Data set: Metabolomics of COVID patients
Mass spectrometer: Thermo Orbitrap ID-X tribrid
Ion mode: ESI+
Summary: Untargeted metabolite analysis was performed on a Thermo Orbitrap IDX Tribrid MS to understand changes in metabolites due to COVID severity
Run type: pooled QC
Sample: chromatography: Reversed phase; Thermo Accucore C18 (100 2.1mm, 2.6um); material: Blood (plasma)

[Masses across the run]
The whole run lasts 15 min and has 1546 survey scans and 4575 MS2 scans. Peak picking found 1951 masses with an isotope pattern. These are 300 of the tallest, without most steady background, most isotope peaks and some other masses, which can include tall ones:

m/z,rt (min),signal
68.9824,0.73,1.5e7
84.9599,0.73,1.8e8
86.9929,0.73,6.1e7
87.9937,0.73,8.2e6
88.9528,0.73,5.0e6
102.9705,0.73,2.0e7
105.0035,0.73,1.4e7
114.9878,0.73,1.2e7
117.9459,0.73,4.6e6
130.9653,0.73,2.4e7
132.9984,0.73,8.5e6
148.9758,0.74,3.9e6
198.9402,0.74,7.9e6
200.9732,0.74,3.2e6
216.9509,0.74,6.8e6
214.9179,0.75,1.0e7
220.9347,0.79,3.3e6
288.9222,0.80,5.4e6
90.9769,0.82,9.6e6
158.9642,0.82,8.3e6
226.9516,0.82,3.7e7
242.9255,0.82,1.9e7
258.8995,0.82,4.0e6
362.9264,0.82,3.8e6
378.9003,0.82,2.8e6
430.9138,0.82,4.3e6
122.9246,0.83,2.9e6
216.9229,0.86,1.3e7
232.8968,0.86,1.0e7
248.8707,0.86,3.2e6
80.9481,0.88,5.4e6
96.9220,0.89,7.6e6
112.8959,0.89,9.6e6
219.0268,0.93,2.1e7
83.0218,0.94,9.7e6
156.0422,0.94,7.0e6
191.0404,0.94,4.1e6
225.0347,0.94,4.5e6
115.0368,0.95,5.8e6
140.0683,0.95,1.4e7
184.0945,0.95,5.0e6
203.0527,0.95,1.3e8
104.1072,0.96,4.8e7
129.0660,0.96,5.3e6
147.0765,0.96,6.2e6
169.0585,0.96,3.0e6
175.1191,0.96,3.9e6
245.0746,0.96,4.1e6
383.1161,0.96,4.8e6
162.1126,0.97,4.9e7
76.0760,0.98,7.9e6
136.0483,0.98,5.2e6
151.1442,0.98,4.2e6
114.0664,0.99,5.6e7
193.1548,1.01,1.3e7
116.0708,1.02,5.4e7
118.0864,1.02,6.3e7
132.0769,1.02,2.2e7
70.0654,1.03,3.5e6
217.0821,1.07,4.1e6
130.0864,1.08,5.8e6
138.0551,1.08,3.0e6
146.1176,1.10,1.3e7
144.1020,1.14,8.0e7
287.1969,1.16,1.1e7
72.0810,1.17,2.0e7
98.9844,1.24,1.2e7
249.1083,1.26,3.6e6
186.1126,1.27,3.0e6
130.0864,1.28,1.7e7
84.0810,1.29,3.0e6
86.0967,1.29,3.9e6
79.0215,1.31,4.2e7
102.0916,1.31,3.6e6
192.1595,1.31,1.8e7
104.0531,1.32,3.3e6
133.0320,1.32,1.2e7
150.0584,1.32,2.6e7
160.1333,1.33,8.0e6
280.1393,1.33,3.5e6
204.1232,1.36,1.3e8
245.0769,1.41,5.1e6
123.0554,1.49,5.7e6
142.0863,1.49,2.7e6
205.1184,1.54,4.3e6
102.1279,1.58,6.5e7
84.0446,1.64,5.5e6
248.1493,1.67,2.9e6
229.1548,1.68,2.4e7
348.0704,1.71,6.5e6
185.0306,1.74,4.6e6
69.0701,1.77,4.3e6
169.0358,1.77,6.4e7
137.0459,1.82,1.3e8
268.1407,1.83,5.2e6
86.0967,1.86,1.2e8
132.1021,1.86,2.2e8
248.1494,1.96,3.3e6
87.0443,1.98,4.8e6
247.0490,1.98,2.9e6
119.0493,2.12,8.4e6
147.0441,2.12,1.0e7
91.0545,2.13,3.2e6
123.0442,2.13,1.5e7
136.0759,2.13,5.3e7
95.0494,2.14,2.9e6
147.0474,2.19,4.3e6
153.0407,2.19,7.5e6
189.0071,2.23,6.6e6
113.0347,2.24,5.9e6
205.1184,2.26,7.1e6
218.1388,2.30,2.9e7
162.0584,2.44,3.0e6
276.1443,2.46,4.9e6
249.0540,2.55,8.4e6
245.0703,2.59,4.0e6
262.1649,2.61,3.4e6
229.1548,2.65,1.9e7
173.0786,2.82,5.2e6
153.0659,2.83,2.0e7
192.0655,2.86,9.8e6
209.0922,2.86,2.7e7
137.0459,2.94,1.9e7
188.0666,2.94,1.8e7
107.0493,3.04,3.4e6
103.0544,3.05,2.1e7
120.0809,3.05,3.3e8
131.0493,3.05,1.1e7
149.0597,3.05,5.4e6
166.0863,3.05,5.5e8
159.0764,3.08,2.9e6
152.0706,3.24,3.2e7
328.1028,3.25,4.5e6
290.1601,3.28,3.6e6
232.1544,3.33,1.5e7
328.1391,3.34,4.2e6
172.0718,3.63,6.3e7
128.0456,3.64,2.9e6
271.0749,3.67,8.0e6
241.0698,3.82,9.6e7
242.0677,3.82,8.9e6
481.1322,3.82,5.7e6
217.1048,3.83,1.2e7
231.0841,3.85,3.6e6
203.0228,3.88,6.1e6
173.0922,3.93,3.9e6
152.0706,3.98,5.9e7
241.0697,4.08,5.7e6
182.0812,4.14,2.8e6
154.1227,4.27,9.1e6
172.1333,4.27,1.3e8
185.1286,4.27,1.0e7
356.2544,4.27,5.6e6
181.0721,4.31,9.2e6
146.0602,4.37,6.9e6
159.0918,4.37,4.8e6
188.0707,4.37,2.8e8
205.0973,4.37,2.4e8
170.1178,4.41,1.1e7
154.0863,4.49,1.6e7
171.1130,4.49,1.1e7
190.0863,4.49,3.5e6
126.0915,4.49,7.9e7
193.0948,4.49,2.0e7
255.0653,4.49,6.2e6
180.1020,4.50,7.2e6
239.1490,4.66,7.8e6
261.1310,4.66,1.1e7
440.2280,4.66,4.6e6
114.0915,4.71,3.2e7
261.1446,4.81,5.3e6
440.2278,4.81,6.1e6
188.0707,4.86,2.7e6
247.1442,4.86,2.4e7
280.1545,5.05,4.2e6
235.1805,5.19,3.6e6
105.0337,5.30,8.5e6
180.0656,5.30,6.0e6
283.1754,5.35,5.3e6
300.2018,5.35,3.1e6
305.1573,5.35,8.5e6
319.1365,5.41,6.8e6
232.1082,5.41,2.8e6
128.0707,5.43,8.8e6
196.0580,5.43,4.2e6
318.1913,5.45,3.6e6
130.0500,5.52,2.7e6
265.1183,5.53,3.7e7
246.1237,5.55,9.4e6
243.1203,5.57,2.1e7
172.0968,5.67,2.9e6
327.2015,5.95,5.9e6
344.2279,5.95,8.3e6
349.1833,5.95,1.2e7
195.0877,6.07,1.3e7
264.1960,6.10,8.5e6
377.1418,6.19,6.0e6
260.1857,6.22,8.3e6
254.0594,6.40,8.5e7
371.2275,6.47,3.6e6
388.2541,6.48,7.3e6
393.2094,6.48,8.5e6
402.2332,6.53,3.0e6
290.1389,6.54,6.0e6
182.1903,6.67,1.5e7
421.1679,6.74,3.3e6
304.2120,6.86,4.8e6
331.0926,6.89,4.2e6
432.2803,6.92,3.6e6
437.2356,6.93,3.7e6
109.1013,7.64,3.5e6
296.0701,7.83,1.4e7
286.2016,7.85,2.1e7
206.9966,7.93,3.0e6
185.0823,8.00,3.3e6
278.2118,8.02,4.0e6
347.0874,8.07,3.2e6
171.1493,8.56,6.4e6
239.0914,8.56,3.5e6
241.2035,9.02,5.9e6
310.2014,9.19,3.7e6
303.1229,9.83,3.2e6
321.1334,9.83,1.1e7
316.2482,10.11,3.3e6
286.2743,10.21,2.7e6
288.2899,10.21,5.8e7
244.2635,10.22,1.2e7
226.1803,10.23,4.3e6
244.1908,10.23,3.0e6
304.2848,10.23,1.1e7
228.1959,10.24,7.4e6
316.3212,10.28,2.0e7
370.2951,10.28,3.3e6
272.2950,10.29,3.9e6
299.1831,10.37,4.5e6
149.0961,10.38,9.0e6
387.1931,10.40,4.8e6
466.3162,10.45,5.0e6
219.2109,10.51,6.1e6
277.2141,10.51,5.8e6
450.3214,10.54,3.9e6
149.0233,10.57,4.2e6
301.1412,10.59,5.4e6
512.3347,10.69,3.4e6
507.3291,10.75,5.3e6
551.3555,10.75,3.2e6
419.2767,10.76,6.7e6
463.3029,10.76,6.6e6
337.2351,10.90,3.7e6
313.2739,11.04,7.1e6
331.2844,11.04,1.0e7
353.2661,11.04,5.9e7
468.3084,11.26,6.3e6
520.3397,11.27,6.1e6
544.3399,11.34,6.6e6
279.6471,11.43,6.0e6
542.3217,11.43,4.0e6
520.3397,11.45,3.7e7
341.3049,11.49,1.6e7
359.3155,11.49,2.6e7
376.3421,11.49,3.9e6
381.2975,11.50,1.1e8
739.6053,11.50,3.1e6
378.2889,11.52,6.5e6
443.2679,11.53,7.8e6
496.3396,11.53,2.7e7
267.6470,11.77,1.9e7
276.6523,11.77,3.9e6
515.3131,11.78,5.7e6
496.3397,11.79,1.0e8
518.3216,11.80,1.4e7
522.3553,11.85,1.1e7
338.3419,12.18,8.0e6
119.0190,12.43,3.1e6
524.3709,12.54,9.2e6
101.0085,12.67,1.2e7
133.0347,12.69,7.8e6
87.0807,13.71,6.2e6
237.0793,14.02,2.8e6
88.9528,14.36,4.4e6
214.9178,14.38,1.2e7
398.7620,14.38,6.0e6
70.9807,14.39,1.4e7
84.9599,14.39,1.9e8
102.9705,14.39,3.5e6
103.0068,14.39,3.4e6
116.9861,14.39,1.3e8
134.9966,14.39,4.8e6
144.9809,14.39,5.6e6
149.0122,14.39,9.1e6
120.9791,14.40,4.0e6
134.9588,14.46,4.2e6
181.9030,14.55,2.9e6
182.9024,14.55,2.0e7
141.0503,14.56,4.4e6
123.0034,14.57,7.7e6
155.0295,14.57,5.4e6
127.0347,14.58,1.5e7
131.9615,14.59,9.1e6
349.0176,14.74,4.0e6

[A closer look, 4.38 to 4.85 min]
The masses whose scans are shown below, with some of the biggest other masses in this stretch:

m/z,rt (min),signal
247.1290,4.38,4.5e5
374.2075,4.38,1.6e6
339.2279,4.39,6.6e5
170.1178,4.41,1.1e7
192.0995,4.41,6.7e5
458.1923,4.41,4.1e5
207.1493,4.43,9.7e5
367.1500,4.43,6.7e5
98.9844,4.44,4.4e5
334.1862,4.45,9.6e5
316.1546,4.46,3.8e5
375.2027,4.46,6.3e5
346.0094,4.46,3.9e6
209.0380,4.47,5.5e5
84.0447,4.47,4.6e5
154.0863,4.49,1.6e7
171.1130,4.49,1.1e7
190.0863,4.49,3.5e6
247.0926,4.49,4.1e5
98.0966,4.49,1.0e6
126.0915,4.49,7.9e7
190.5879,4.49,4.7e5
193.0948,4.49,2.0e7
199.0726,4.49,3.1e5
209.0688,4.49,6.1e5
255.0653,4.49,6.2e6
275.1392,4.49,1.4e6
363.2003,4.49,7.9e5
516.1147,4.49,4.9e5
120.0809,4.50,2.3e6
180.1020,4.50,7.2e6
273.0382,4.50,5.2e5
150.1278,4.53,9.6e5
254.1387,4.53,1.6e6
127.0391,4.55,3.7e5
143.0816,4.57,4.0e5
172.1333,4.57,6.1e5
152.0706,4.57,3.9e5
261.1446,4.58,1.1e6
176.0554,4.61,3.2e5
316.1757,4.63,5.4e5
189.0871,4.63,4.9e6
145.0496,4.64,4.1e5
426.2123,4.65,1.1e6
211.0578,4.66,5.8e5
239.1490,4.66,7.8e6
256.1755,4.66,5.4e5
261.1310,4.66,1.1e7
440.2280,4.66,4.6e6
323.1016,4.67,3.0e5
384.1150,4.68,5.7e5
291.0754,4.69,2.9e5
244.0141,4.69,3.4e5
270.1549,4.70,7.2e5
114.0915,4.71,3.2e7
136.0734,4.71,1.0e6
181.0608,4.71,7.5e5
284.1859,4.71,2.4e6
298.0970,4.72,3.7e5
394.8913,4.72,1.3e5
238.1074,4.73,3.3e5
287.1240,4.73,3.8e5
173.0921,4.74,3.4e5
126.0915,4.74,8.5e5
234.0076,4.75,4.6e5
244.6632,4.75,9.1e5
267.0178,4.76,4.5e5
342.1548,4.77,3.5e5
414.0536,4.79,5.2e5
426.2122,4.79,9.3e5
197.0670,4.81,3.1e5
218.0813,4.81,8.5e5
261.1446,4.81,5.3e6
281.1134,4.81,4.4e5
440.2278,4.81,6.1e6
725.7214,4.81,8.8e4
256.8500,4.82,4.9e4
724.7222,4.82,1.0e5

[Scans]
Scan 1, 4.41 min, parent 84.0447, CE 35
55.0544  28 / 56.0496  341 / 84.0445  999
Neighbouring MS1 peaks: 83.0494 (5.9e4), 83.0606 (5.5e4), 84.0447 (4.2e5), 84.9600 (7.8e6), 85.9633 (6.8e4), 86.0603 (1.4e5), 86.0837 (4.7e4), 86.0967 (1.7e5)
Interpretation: C4H6NO+; most likely C4H5NO as [M+H]+. No structure assigned. This scan alone may not settle the call.
Annotated peaks: 84.0445 = precursor | 56.0496 = C3H6N+ loss of CO

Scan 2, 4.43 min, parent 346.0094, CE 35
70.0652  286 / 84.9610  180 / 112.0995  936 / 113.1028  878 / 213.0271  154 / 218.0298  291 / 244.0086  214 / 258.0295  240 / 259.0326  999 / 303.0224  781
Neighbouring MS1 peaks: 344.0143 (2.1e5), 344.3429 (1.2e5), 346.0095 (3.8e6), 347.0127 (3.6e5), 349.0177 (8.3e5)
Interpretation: Reads as iron adduct ion (FeC10H14N2O8+). This scan alone may not settle the call.

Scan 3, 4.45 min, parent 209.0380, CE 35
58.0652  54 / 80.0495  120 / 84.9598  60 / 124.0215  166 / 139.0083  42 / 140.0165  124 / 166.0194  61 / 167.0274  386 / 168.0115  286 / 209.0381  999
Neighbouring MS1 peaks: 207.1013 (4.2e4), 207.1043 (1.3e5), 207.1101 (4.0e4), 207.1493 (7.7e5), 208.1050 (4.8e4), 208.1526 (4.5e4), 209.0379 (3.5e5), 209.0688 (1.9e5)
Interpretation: Ion formula probably C9H9N2O2S+.
Annotated peaks: 209.0381 = precursor | 168.0115 = C7H6NO2S+ loss of C2H3N | 167.0274 = C7H7N2OS+ loss of C2H2O | 166.0194 = C7H6N2OS+• | 140.0165 = C6H6NOS+ loss of C3H3NO | 139.0083 = C6H5NOS+• | 124.0215 = C6H6NS+ loss of C3H3NO2 | 80.0495 = C5H6N+

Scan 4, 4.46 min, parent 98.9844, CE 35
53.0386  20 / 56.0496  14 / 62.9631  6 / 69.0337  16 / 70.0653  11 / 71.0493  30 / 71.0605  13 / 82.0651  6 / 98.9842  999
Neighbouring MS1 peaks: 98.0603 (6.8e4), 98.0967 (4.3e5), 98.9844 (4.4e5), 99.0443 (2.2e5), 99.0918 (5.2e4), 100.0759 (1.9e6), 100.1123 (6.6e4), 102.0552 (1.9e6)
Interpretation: Neutral losses: 2 H2O to 62.9631.

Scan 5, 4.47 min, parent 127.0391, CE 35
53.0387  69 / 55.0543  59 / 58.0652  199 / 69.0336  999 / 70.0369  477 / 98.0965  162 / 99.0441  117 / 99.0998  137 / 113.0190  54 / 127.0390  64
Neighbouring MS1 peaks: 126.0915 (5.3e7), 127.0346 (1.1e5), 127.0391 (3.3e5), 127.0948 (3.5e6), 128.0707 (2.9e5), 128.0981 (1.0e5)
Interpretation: The ion is C6H7O3+.
Annotated peaks: 127.0390 = precursor | 99.0441 = C5H7O2+ loss of CO | 69.0336 = C4H5O+ loss of C2H2O2 | 55.0543 = C4H7+ loss of C2O3 | 53.0387 = C4H5+ loss of C2H2O3

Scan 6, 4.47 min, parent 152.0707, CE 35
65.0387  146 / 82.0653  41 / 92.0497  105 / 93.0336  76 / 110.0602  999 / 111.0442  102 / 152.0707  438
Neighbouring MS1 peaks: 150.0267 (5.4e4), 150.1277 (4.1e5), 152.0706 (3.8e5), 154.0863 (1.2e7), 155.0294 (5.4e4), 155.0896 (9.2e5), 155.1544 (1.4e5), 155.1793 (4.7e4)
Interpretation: Level 2: Acetaminophen | C8H9NO2 | [M+H]+ | CC(=O)Nc1ccc(O)cc1 The isomer 2-Acetamidophenol (CC(=O)Nc1ccccc1O) fits about as well. (Benzenoids / Phenols).
Annotated peaks: 152.0707 = precursor | 111.0442 = C6H7O2+ loss of C2H3N | 110.0602 = C6H8NO+ loss of C2H2O | 93.0336 = C6H5O+ loss of C2H5NO | 92.0497 = C6H6N+ loss of C2H4O2 | 82.0653 = C5H8N+ loss of C3H2O2 | 65.0387 = C5H5+ loss of C3H5NO2

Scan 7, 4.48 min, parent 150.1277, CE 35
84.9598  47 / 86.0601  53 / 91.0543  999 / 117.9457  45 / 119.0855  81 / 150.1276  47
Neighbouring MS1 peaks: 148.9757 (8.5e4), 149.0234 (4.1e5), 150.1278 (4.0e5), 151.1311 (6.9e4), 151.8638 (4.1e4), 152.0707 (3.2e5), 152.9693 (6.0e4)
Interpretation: Ion formula probably C10H16N+. The call may need more than this one scan.
Annotated peaks: 150.1276 = precursor | 119.0855 = C9H11+ loss of CH5N | 91.0543 = C7H7+ loss of C3H9N

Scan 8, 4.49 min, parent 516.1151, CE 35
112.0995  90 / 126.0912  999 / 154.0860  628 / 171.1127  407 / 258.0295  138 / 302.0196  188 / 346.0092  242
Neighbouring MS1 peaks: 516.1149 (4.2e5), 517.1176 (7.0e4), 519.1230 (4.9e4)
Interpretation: Candidate ion formulas, none certain: C16H28N3O12P2+ 0.69. Top candidate: [M+H]+ of C16H27N3O12P2. Assuming C16H28N3O12P2+: fragment formulas: 346.0092 C8H14NO10P2+, 302.0196 C7H14NO8P2+, 171.1127 C8H15N2O2+, 154.0860 C8H12NO2+, 126.0912 C7H12NO+.

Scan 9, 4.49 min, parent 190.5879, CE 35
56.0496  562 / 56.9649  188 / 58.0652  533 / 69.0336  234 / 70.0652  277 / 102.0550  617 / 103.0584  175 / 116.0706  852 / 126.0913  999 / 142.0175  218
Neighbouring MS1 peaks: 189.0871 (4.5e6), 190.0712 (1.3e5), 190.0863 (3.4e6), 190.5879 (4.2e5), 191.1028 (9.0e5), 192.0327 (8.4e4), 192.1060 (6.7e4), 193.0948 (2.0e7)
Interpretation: No confident match or formula. The spectrum may be mixed.

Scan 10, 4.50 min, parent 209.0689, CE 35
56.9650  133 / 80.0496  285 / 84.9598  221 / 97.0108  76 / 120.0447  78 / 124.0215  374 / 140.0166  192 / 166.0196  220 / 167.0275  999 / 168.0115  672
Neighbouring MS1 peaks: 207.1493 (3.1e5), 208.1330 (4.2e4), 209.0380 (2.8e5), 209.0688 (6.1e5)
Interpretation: Ion formula probably C8H14KN2O2+. Another ion of the same compound would help confirm this.

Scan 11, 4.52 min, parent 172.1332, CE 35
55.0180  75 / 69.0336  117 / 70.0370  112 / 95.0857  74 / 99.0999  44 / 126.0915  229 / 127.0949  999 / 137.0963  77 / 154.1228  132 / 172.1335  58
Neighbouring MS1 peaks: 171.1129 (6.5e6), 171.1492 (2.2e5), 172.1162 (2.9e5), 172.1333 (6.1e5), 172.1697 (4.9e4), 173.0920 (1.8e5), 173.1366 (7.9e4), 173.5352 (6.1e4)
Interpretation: The ion is C9H18NO2+. Some main peaks are unassigned, so the spectrum may be mixed.

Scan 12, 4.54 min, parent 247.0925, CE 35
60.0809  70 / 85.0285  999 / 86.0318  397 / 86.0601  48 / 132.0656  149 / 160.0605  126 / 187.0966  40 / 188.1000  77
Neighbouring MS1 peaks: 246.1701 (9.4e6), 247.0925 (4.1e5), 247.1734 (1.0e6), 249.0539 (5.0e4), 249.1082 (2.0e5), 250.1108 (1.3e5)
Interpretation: The ion is C9H15N2O6+. Class: Carboxylic acids and derivatives.
Ranked candidates: O=C(O)CN(CO)CCN(CC(=O)O)CC(=O)O as [M+H-H2O]+: 0.10 | C=[N+](CCN(CC(=O)O)CC(=O)O)CC(=O)O as [M]+: 0.07 | O=C(O)CN(CCN1COC(=O)C1)CC(=O)O as [M+H]+ (in silico): 0.03 | something else: 0.80
Annotated peaks: 160.0605 = C6H10NO4+ loss of C3H5NO2 | 132.0656 = C5H10NO3+ | 86.0601 = C4H8NO+ | 85.0285 = C4H5O2+ | 60.0809 = C3H10N+

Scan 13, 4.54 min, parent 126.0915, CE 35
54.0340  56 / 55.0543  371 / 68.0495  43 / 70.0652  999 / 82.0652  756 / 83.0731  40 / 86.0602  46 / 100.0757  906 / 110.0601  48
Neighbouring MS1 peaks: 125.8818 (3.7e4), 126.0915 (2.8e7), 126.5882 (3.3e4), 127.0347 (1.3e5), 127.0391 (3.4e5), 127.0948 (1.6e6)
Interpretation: The ion is C7H12NO+. May be an in-source fragment.
Annotated peaks: 110.0601 = C6H8NO+ loss of CH4 | 100.0757 = C5H10NO+ loss of C2H2 | 86.0602 = C4H8NO+ loss of C3H4 | 82.0652 = C5H8N+ loss of C2H4O | 70.0652 = C4H8N+ loss of C3H4O | 68.0495 = C4H6N+ loss of C3H6O | 55.0543 = C4H7+ loss of C3H5NO | 54.0340 = C3H4N+ loss of C4H8O

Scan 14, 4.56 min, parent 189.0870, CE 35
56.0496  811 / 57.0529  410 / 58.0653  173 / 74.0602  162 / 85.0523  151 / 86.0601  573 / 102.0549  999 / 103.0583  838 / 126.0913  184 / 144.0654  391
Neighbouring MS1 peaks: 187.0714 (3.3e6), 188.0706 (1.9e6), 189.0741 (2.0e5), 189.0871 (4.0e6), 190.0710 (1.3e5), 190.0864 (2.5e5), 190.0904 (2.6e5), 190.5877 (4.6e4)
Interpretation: The ion is C7H13N2O4+.
Annotated peaks: 144.0654 = C6H10NO3+ loss of CH3NO | 102.0549 = C4H8NO2+ loss of C3H5NO2 | 86.0601 = C4H8NO+ | 74.0602 = C3H8NO+ | 58.0653 = C3H8N+ | 56.0496 = C3H6N+

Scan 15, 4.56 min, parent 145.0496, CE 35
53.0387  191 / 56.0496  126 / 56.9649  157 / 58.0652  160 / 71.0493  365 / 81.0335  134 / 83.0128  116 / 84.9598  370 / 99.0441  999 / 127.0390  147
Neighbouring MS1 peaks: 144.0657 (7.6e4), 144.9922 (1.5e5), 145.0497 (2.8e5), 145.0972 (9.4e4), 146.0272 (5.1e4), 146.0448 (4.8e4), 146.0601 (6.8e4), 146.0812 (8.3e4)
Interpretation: The ion is C6H9O4+.
Annotated peaks: 127.0390 = C6H7O3+ loss of H2O | 99.0441 = C5H7O2+ loss of CH2O2 | 83.0128 = C4H3O2+ loss of C2H6O2 | 81.0335 = C5H5O+ loss of CH2O2 + H2O | 71.0493 = C4H7O+ loss of C2H2O3 | 53.0387 = C4H5+ loss of C2H4O4

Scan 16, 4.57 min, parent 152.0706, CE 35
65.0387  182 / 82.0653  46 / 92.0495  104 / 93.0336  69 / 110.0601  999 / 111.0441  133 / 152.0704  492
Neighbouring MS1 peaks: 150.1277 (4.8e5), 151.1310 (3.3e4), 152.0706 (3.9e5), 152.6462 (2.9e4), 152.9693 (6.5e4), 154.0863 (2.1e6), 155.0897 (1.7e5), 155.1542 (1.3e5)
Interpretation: [M+H]+, C8H9NO2, CC(=O)Nc1ccc(O)cc1, Acetaminophen [level 2] The spectrum does not separate it from 2-Acetamidophenol (CC(=O)Nc1ccccc1O). Belongs to Benzenoids / Phenols.
Annotated peaks: 152.0704 = precursor | 111.0441 = C6H7O2+ loss of C2H3N | 110.0601 = C6H8NO+ loss of C2H2O | 93.0336 = C6H5O+ loss of C2H5NO | 92.0495 = C6H6N+ loss of C2H4O2 | 82.0653 = C5H8N+ loss of C3H2O2 | 65.0387 = C5H5+ loss of C3H5NO2

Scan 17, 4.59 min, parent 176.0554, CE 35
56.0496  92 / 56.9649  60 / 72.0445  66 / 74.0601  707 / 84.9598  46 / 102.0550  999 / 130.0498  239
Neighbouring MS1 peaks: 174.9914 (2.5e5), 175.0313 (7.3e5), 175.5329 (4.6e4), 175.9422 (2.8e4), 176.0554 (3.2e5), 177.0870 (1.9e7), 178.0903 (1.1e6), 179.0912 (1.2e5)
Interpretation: The ion is C6H10NO5+. Class: Carboxylic acids and derivatives.
Annotated peaks: 130.0498 = C5H8NO3+ loss of CH2O2 | 102.0550 = C4H8NO2+ loss of C2H2O3 | 74.0601 = C3H8NO+ | 72.0445 = C3H6NO+ | 56.0496 = C3H6N+

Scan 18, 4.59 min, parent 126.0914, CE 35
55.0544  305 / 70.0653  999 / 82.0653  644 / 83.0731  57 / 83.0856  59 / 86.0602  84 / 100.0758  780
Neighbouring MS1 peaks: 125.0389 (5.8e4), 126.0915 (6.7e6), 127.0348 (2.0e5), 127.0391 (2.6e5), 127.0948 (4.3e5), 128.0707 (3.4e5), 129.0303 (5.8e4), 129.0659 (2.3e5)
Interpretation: The ion is C7H12NO+. May be an in-source fragment.
Annotated peaks: 100.0758 = C5H10NO+ loss of C2H2 | 86.0602 = C4H8NO+ loss of C3H4 | 83.0856 = C6H11+ loss of HNCO | 82.0653 = C5H8N+ loss of C2H4O | 70.0653 = C4H8N+ loss of C3H4O | 55.0544 = C4H7+ loss of C3H5NO

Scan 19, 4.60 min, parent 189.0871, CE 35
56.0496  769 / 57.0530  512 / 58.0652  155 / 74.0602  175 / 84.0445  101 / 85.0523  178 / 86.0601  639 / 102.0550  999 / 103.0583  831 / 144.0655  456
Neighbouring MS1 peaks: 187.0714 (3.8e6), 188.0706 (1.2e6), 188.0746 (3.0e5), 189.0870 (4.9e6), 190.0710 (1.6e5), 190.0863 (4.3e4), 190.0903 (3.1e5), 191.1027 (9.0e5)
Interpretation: The ion is C7H13N2O4+.
Annotated peaks: 144.0655 = C6H10NO3+ loss of CH3NO | 102.0550 = C4H8NO2+ loss of C3H5NO2 | 86.0601 = C4H8NO+ | 84.0445 = C4H6NO+ | 74.0602 = C3H8NO+ | 58.0652 = C3H8N+ | 56.0496 = C3H6N+

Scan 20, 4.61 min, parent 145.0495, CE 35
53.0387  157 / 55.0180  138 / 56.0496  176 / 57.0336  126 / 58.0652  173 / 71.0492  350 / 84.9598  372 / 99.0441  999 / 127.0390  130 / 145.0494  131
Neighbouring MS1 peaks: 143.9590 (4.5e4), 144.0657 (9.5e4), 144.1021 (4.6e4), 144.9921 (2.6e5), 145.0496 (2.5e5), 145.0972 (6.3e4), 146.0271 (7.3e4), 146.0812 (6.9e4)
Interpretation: The ion is C6H9O4+.
Annotated peaks: 145.0494 = precursor | 127.0390 = C6H7O3+ loss of H2O | 99.0441 = C5H7O2+ loss of CH2O2 | 71.0492 = C4H7O+ loss of C2H2O3 | 57.0336 = C3H5O+ loss of C3H4O3 | 55.0180 = C3H3O+ loss of C3H6O3 | 53.0387 = C4H5+ loss of C2H4O4

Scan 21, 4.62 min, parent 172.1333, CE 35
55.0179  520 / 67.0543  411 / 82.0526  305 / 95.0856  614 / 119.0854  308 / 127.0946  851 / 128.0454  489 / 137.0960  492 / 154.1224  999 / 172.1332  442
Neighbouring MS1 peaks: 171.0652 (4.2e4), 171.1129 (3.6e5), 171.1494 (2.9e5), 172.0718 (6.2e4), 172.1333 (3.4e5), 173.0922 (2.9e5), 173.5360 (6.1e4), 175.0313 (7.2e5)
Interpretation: The ion is C9H18NO2+. Class: Carboxylic acids and derivatives.
Annotated peaks: 172.1332 = precursor | 154.1224 = C9H16NO+ loss of H2O | 137.0960 = C9H13O+ loss of H2O + NH3 | 119.0854 = C9H11+ loss of 2 H2O + NH3 | 95.0856 = C7H11+ loss of C2H7NO2 | 67.0543 = C5H7+ | 55.0179 = C3H3O+

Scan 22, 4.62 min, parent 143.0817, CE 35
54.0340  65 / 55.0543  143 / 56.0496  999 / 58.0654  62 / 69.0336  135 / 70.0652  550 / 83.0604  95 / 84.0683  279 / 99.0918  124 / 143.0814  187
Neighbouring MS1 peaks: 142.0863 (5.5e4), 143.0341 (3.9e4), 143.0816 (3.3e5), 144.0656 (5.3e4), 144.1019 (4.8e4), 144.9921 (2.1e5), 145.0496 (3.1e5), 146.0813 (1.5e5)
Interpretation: The ion is C6H11N2O2+.
Annotated peaks: 143.0814 = precursor | 99.0918 = C5H11N2+ loss of CO2 | 83.0604 = C4H7N2+ loss of C2H4O2 | 70.0652 = C4H8N+ loss of C2H3NO2 | 69.0336 = C4H5O+ loss of C2H6N2O | 58.0654 = C3H8N+ loss of C3H3NO2 | 56.0496 = C3H6N+ loss of C3H5NO2 | 55.0543 = C4H7+ loss of C2H4N2O2 | 54.0340 = C3H4N+ loss of C3H7NO2

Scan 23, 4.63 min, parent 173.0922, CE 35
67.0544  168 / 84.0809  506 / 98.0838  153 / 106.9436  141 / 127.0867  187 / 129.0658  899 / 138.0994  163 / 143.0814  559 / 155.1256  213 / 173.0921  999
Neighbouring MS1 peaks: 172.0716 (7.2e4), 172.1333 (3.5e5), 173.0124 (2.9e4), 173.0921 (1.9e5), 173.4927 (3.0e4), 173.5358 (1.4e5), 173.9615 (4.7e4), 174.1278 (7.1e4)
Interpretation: The ion is C7H13N2O3+.
Annotated peaks: 173.0921 = precursor | 143.0814 = C6H11N2O2+ loss of CH2O | 129.0658 = C5H9N2O2+ loss of C2H4O | 127.0867 = C6H11N2O+ loss of CH2O2 | 84.0809 = C5H10N+ loss of C2H3NO3 | 67.0544 = C5H7+

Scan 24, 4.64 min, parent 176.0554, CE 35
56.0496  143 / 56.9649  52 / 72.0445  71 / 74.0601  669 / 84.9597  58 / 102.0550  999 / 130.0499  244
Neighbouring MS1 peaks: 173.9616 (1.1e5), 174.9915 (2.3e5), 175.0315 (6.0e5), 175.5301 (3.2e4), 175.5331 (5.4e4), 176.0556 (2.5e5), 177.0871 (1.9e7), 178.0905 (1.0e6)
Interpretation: The ion is C6H10NO5+. Class: Carboxylic acids and derivatives.
Annotated peaks: 130.0499 = C5H8NO3+ loss of CH2O2 | 102.0550 = C4H8NO2+ loss of C2H2O3 | 74.0601 = C3H8NO+ | 72.0445 = C3H6NO+ | 56.0496 = C3H6N+

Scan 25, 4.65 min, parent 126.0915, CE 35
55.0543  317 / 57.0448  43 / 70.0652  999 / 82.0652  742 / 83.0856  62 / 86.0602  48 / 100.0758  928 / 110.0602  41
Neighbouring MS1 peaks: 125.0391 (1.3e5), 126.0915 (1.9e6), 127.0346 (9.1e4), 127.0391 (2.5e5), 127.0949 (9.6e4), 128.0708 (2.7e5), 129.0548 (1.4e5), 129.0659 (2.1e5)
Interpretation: The ion is C7H12NO+. May be an in-source fragment.
Annotated peaks: 110.0602 = C6H8NO+ loss of CH4 | 100.0758 = C5H10NO+ loss of C2H2 | 86.0602 = C4H8NO+ loss of C3H4 | 83.0856 = C6H11+ loss of HNCO | 82.0652 = C5H8N+ loss of C2H4O | 70.0652 = C4H8N+ loss of C3H4O | 55.0543 = C4H7+ loss of C3H5NO

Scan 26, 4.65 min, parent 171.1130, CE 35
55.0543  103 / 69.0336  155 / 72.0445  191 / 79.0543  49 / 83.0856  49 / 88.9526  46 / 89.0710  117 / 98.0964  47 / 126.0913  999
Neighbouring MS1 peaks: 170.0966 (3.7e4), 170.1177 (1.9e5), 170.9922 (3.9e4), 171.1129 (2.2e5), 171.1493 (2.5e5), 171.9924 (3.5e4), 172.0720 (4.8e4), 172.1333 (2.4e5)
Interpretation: Appears at about the same time as scan 10, and together they fit one molecule, C8H14N2O2, as [M+K]+ there and [M+H]+ here. C8H14N2O2, [M+H]+: Levetiracetam or an isomer (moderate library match). O=C(N)C(CC)N1CCCC1=O. Belongs to Organic acids and derivatives / Carboxylic acids and derivatives.
Annotated peaks: 126.0913 = C7H12NO+ loss of CH3NO | 98.0964 = C6H12N+ loss of C2H3NO2 | 83.0856 = C6H11+ loss of C2H4N2O2 | 69.0336 = C4H5O+ | 55.0543 = C4H7+

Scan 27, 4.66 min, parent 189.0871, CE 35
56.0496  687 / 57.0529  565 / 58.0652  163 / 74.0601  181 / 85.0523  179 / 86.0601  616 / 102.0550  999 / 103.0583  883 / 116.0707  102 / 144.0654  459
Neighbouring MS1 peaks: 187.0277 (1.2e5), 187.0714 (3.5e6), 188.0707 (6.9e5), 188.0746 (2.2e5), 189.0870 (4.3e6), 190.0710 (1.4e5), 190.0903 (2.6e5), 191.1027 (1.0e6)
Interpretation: The ion is C7H13N2O4+.
Annotated peaks: 144.0654 = C6H10NO3+ loss of CH3NO | 116.0707 = C5H10NO2+ loss of C2H3NO2 | 102.0550 = C4H8NO2+ loss of C3H5NO2 | 86.0601 = C4H8NO+ | 74.0601 = C3H8NO+ | 58.0652 = C3H8N+ | 56.0496 = C3H6N+

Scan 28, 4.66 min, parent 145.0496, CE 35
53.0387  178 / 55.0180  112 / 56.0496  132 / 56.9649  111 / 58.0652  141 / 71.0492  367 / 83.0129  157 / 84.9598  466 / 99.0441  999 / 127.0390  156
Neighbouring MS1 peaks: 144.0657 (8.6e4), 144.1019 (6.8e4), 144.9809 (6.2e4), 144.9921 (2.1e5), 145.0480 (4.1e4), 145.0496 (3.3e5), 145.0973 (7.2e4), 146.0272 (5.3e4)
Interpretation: The ion is C6H9O4+.
Annotated peaks: 127.0390 = C6H7O3+ loss of H2O | 99.0441 = C5H7O2+ loss of CH2O2 | 83.0129 = C4H3O2+ loss of C2H6O2 | 71.0492 = C4H7O+ loss of C2H2O3 | 55.0180 = C3H3O+ loss of C3H6O3 | 53.0387 = C4H5+ loss of C2H4O4

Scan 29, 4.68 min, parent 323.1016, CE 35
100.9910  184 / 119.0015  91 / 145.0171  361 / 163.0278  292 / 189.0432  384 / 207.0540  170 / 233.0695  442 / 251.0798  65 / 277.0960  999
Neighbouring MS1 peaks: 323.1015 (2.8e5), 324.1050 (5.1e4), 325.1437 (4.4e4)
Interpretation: Likely metal adduct ion.

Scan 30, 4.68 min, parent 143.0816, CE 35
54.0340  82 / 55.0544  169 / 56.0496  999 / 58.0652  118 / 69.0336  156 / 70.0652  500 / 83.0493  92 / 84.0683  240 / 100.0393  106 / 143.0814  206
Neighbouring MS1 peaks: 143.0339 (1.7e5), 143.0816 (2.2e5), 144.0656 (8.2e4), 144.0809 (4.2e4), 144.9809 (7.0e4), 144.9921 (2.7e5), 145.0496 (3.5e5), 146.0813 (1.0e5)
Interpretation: The ion is C6H11N2O2+.
Annotated peaks: 143.0814 = precursor | 100.0393 = C4H6NO2+ loss of C2H5N | 83.0493 = C5H7O+ loss of CH4N2O | 70.0652 = C4H8N+ loss of C2H3NO2 | 69.0336 = C4H5O+ loss of C2H6N2O | 58.0652 = C3H8N+ loss of C3H3NO2 | 56.0496 = C3H6N+ loss of C3H5NO2 | 55.0544 = C4H7+ loss of C2H4N2O2 | 54.0340 = C3H4N+ loss of C3H7NO2

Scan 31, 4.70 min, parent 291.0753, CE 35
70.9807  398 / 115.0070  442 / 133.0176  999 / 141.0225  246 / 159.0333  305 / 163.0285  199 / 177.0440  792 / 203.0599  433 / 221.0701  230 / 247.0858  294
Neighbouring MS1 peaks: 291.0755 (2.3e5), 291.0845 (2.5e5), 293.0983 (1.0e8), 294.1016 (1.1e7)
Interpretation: Reads as calcium adduct ion (CaC10H19O7+). The spectrum may be mixed.

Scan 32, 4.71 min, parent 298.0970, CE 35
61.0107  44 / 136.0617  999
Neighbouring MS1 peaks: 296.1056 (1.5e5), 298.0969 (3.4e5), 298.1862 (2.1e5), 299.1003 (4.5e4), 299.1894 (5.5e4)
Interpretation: C11H15N5O3S, seen as [M+H]+; assigned to 5'-methylthioadenosine, CSCC1OC(n2cnc3c(N)ncnc32)C(O)C1O. Class: 5'-deoxyribonucleosides.
Ranked candidates for C11H15N5O3S [M+H]+: 5'-methylthioadenosine, CSCC1OC(n2cnc3c(N)ncnc32)C(O)C1O: 0.96 | something else: 0.04
Annotated peaks: 136.0617 = C5H6N5+ protonated adenine | 61.0107 = C2H5S+

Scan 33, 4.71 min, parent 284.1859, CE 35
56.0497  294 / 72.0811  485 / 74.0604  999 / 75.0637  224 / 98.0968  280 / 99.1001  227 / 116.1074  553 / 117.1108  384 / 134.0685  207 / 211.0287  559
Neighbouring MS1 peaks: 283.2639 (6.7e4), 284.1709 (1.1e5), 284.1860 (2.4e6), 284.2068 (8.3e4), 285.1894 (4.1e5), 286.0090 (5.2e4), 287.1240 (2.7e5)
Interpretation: The ion is C15H26NO4+.
Annotated peaks: 116.1074 = C6H14NO+ | 98.0968 = C6H12N+ | 74.0604 = C3H8NO+ | 72.0811 = C4H10N+ | 56.0497 = C3H6N+

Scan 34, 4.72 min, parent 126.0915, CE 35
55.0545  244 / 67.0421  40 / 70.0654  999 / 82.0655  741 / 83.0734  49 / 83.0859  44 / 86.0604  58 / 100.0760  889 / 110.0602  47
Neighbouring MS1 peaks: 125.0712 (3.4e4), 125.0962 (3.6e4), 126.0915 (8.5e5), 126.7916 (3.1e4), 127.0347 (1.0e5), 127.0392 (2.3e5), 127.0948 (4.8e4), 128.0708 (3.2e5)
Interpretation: The ion is C7H12NO+. May be an in-source fragment.
Annotated peaks: 110.0602 = C6H8NO+ loss of CH4 | 100.0760 = C5H10NO+ loss of C2H2 | 86.0604 = C4H8NO+ loss of C3H4 | 83.0859 = C6H11+ loss of HNCO | 82.0655 = C5H8N+ loss of C2H4O | 70.0654 = C4H8N+ loss of C3H4O | 55.0545 = C4H7+ loss of C3H5NO

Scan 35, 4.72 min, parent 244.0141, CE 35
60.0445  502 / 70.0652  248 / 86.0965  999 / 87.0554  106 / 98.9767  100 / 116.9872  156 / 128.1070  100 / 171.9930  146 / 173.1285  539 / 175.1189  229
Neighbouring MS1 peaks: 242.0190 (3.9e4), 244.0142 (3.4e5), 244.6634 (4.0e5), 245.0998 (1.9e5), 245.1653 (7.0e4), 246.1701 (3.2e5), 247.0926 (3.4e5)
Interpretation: Reads as iron adduct ion (FeC7H12N2O4+). This scan alone may not settle the call. The spectrum may be mixed.

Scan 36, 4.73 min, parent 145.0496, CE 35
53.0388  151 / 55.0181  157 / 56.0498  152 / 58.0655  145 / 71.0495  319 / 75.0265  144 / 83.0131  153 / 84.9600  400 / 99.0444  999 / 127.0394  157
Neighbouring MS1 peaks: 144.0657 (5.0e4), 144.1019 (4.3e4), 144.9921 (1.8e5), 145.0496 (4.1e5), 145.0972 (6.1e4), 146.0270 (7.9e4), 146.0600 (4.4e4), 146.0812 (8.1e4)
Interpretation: The ion is C6H9O4+.
Annotated peaks: 127.0394 = C6H7O3+ loss of H2O | 99.0444 = C5H7O2+ loss of CH2O2 | 83.0131 = C4H3O2+ loss of C2H6O2 | 71.0495 = C4H7O+ loss of C2H2O3 | 55.0181 = C3H3O+ loss of C3H6O3 | 53.0388 = C4H5+ loss of C2H4O4

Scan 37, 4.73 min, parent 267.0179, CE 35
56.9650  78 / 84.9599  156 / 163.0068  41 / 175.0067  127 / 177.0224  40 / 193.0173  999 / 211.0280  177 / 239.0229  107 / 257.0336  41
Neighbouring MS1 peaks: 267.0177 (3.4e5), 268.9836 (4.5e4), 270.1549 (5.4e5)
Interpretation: Likely metal adduct ion.

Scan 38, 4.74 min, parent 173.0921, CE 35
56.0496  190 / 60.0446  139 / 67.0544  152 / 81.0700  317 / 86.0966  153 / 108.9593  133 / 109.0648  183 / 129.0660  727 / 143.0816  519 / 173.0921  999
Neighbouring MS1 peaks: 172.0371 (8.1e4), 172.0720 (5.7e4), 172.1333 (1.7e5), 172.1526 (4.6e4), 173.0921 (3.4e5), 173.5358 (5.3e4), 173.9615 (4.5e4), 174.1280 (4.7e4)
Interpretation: The ion is C7H13N2O3+.
Ranked candidates for C7H13N2O3 [M]+: O=C(O)C[N+]1(CCO)C=NCC1: 0.15 | something else: 0.85
Annotated peaks: 173.0921 = precursor | 143.0816 = C6H11N2O2+ loss of CH2O | 129.0660 = C5H9N2O2+ loss of C2H4O | 86.0966 = C5H12N+ loss of C2HNO3 | 81.0700 = C6H9+ loss of CH4N2O3 | 67.0544 = C5H7+ | 60.0446 = C2H6NO+ | 56.0496 = C3H6N+

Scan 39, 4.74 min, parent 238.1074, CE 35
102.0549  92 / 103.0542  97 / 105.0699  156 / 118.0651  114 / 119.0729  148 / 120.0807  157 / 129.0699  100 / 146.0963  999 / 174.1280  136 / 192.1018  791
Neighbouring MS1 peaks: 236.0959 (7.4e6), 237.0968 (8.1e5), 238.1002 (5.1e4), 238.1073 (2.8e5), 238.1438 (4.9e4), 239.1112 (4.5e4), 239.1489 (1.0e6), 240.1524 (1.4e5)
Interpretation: Tentatively 1-carboxyethylphenylalanine, CC(NC(Cc1ccccc1)C(=O)O)C(=O)O or a related isomer (C12H15NO4, [M+H]+). Class: Carboxylic acids and derivatives.
Ranked candidates for C12H15NO4 [M+H]+: 1-carboxyethylphenylalanine, CC(NC(Cc1ccccc1)C(=O)O)C(=O)O: 0.27 | something else: 0.73
Annotated peaks: 192.1018 = C11H14NO2+ loss of CH2O2 | 146.0963 = C10H12N+ loss of C2H4O4 | 129.0699 = C10H9+ | 120.0807 = C8H10N+ | 119.0729 = C8H9N+• | 118.0651 = C8H8N+ | 105.0699 = C8H9+ | 103.0542 = C8H7+ | 102.0549 = C4H8NO2+

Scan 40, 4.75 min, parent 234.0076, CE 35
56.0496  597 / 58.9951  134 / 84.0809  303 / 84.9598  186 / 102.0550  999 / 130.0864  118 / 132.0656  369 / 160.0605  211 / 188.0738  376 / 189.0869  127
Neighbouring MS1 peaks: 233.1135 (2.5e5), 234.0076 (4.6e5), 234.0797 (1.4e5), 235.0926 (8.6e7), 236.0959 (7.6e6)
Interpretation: By mass alone: 56.0496 C3H6N+.

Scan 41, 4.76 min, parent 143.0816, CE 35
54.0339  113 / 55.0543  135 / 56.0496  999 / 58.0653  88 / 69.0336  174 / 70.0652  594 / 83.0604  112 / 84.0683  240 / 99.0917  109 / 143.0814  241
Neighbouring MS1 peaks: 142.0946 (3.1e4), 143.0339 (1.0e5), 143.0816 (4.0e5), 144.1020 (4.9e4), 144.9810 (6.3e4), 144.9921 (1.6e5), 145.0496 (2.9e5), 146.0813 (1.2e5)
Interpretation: Tentatively 1,5,6,7,8,8a-hexahydro-[1,3]oxazolo[3,4-a]pyrazin-3-one, O=C1OCC2CNCCN12 or a related isomer (C6H10N2O2, [M+H]+).
Ranked candidates for C6H10N2O2 [M+H]+: 1,5,6,7,8,8a-hexahydro-[1,3]oxazolo[3,4-a]pyrazin-3-one, O=C1OCC2CNCCN12: 0.21 | something else: 0.79
Annotated peaks: 143.0814 = precursor | 99.0917 = C5H11N2+ loss of CO2 | 83.0604 = C4H7N2+ loss of C2H4O2 | 70.0652 = C4H8N+ loss of C2H3NO2 | 69.0336 = C4H5O+ loss of C2H6N2O | 58.0653 = C3H8N+ loss of C3H3NO2 | 56.0496 = C3H6N+ loss of C3H5NO2 | 55.0543 = C4H7+ loss of C2H4N2O2 | 54.0339 = C3H4N+ loss of C3H7NO2

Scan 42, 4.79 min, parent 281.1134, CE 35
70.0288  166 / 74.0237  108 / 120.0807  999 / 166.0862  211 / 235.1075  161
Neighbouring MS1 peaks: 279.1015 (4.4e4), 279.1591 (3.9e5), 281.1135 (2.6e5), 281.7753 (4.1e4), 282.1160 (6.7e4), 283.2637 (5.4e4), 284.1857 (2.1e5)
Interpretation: Tentative: Asp-Phe (C13H16N2O5, [M+H]+), NC(CC(=O)O)C(O)=NC(Cc1ccccc1)C(=O)O, or a close isomer. Class: Carboxylic acids and derivatives.
Annotated peaks: 235.1075 = C12H15N2O3+ loss of CH2O2 | 166.0862 = C9H12NO2+ | 120.0807 = C8H10N+ | 70.0288 = C3H4NO+

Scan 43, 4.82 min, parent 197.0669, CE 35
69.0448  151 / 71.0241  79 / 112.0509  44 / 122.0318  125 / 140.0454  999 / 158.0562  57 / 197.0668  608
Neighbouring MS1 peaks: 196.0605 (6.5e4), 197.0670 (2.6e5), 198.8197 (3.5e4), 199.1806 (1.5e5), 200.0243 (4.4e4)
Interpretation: 1,7-dimethyluric acid, C7H8N4O3, [M+H]+, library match (level 2). SMILES c12c(=O)n(C)c(=O)[nH]c1[nH]c(=O)n2C. (Imidazopyrimidines).
Annotated peaks: 197.0668 = precursor | 158.0562 = C5H8N3O3+ loss of C2HN | 140.0454 = C5H6N3O2+ loss of C2H3NO | 112.0509 = C4H6N3O+ loss of C3H3NO2 | 71.0241 = C2H3N2O+ | 69.0448 = C3H5N2+

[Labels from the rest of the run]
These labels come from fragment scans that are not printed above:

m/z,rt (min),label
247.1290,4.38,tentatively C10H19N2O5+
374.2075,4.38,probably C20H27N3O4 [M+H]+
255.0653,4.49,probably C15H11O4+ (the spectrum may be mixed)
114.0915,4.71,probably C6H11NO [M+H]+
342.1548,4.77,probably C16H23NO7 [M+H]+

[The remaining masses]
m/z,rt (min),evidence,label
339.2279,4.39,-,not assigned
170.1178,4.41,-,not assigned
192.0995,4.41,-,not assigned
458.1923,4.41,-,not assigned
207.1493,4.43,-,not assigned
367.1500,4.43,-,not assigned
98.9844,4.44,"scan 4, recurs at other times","not assigned (perhaps background, or a peak's tail)"
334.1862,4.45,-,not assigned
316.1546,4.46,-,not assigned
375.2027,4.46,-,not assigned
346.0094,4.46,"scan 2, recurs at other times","probably an iron adduct ion (perhaps background, or a peak's tail)"
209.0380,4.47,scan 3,tentatively C9H9N2O2S+
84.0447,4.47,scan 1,probably C4H5NO [M+H]+
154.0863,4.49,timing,probably [M+H-NH3]+ of the molecule that gives 171.1130 (tentatively Levetiracetam or an isomer)
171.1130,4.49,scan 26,"tentatively Levetiracetam or an isomer, C8H14N2O2 [M+H]+"
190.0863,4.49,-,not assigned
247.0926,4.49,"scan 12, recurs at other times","C9H15N2O6+ (perhaps background, or a peak's tail)"
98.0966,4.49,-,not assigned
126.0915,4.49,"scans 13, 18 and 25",C7H12NO+
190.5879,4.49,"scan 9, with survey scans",probably an isotope peak of 190.0863
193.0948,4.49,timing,probably [M+Na]+ of the molecule that gives 171.1130 (tentatively Levetiracetam or an isomer)
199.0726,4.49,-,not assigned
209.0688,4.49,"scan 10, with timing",probably [M+K]+ of the molecule that gives 171.1130 (tentatively Levetiracetam or an isomer)
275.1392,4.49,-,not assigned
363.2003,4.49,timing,probably [2M+Na]+ of the molecule that gives 171.1130 (tentatively Levetiracetam or an isomer)
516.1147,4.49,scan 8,not assigned
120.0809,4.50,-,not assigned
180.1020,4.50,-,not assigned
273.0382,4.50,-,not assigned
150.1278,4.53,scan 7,tentatively C10H16N+
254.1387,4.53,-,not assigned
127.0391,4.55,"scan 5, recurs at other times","C6H7O3+ (perhaps background, or a peak's tail)"
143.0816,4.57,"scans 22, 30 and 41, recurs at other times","tentatively 1,5,6,7,8,8a-hexahydro-[1,3]oxazolo[3,4-a]pyrazin-3-one or an isomer, C6H10N2O2 [M+H]+ (perhaps background, or a peak's tail)"
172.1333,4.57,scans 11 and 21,probably C9H18NO2+ (the spectrum may be mixed)
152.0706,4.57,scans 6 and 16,"putatively Acetaminophen or an isomer, C8H9NO2 [M+H]+"
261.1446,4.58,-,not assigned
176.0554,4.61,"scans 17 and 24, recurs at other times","C6H10NO5+ (perhaps background, or a peak's tail)"
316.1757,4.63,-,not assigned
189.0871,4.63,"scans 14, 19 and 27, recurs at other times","C7H13N2O4+ (perhaps background, or a peak's tail)"
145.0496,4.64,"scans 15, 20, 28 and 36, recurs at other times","C6H9O4+ (perhaps background, or a peak's tail)"
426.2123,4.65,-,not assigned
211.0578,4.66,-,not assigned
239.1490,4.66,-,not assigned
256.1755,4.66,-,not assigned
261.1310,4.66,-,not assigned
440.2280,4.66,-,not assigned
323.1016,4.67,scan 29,probably a metal adduct ion
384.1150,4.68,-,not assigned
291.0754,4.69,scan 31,probably a calcium adduct ion
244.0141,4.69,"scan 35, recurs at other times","probably an iron adduct ion (perhaps background, or a peak's tail)"
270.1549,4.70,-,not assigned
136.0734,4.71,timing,probably [M+Na]+ of the molecule that gives 114.0915 (C6H11NO)
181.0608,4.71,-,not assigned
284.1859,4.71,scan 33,C15H26NO4+
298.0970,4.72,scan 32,"5'-methylthioadenosine, C11H15N5O3S [M+H]+"
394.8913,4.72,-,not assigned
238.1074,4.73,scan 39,"tentatively 1-carboxyethylphenylalanine or an isomer, C12H15NO4 [M+H]+"
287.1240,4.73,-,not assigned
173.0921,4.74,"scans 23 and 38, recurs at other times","C7H13N2O3+ (perhaps background, or a peak's tail)"
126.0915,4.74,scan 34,C7H12NO+
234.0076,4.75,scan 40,not assigned
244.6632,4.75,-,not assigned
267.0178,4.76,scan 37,probably a metal adduct ion
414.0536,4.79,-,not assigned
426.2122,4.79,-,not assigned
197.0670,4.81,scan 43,"putatively 1,7-dimethyluric acid, C7H8N4O3 [M+H]+"
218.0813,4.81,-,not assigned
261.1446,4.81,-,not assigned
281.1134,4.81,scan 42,"tentatively Asp-Phe or an isomer, C13H16N2O5 [M+H]+"
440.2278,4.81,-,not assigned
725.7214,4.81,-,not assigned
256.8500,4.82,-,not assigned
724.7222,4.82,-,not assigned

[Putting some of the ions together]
- At 4.49 min, 5 masses probably come from one molecule, tentatively Levetiracetam or an isomer (C8H14N2O2): 171.1130 [M+H]+, 193.0948 [M+Na]+, 209.0688 [M+K]+, 363.2003 [2M+Na]+ and 154.0863 [M+H-NH3]+.
- At 4.71 min, 2 masses probably come from one molecule, C6H11NO: 114.0915 [M+H]+ and 136.0734 [M+Na]+.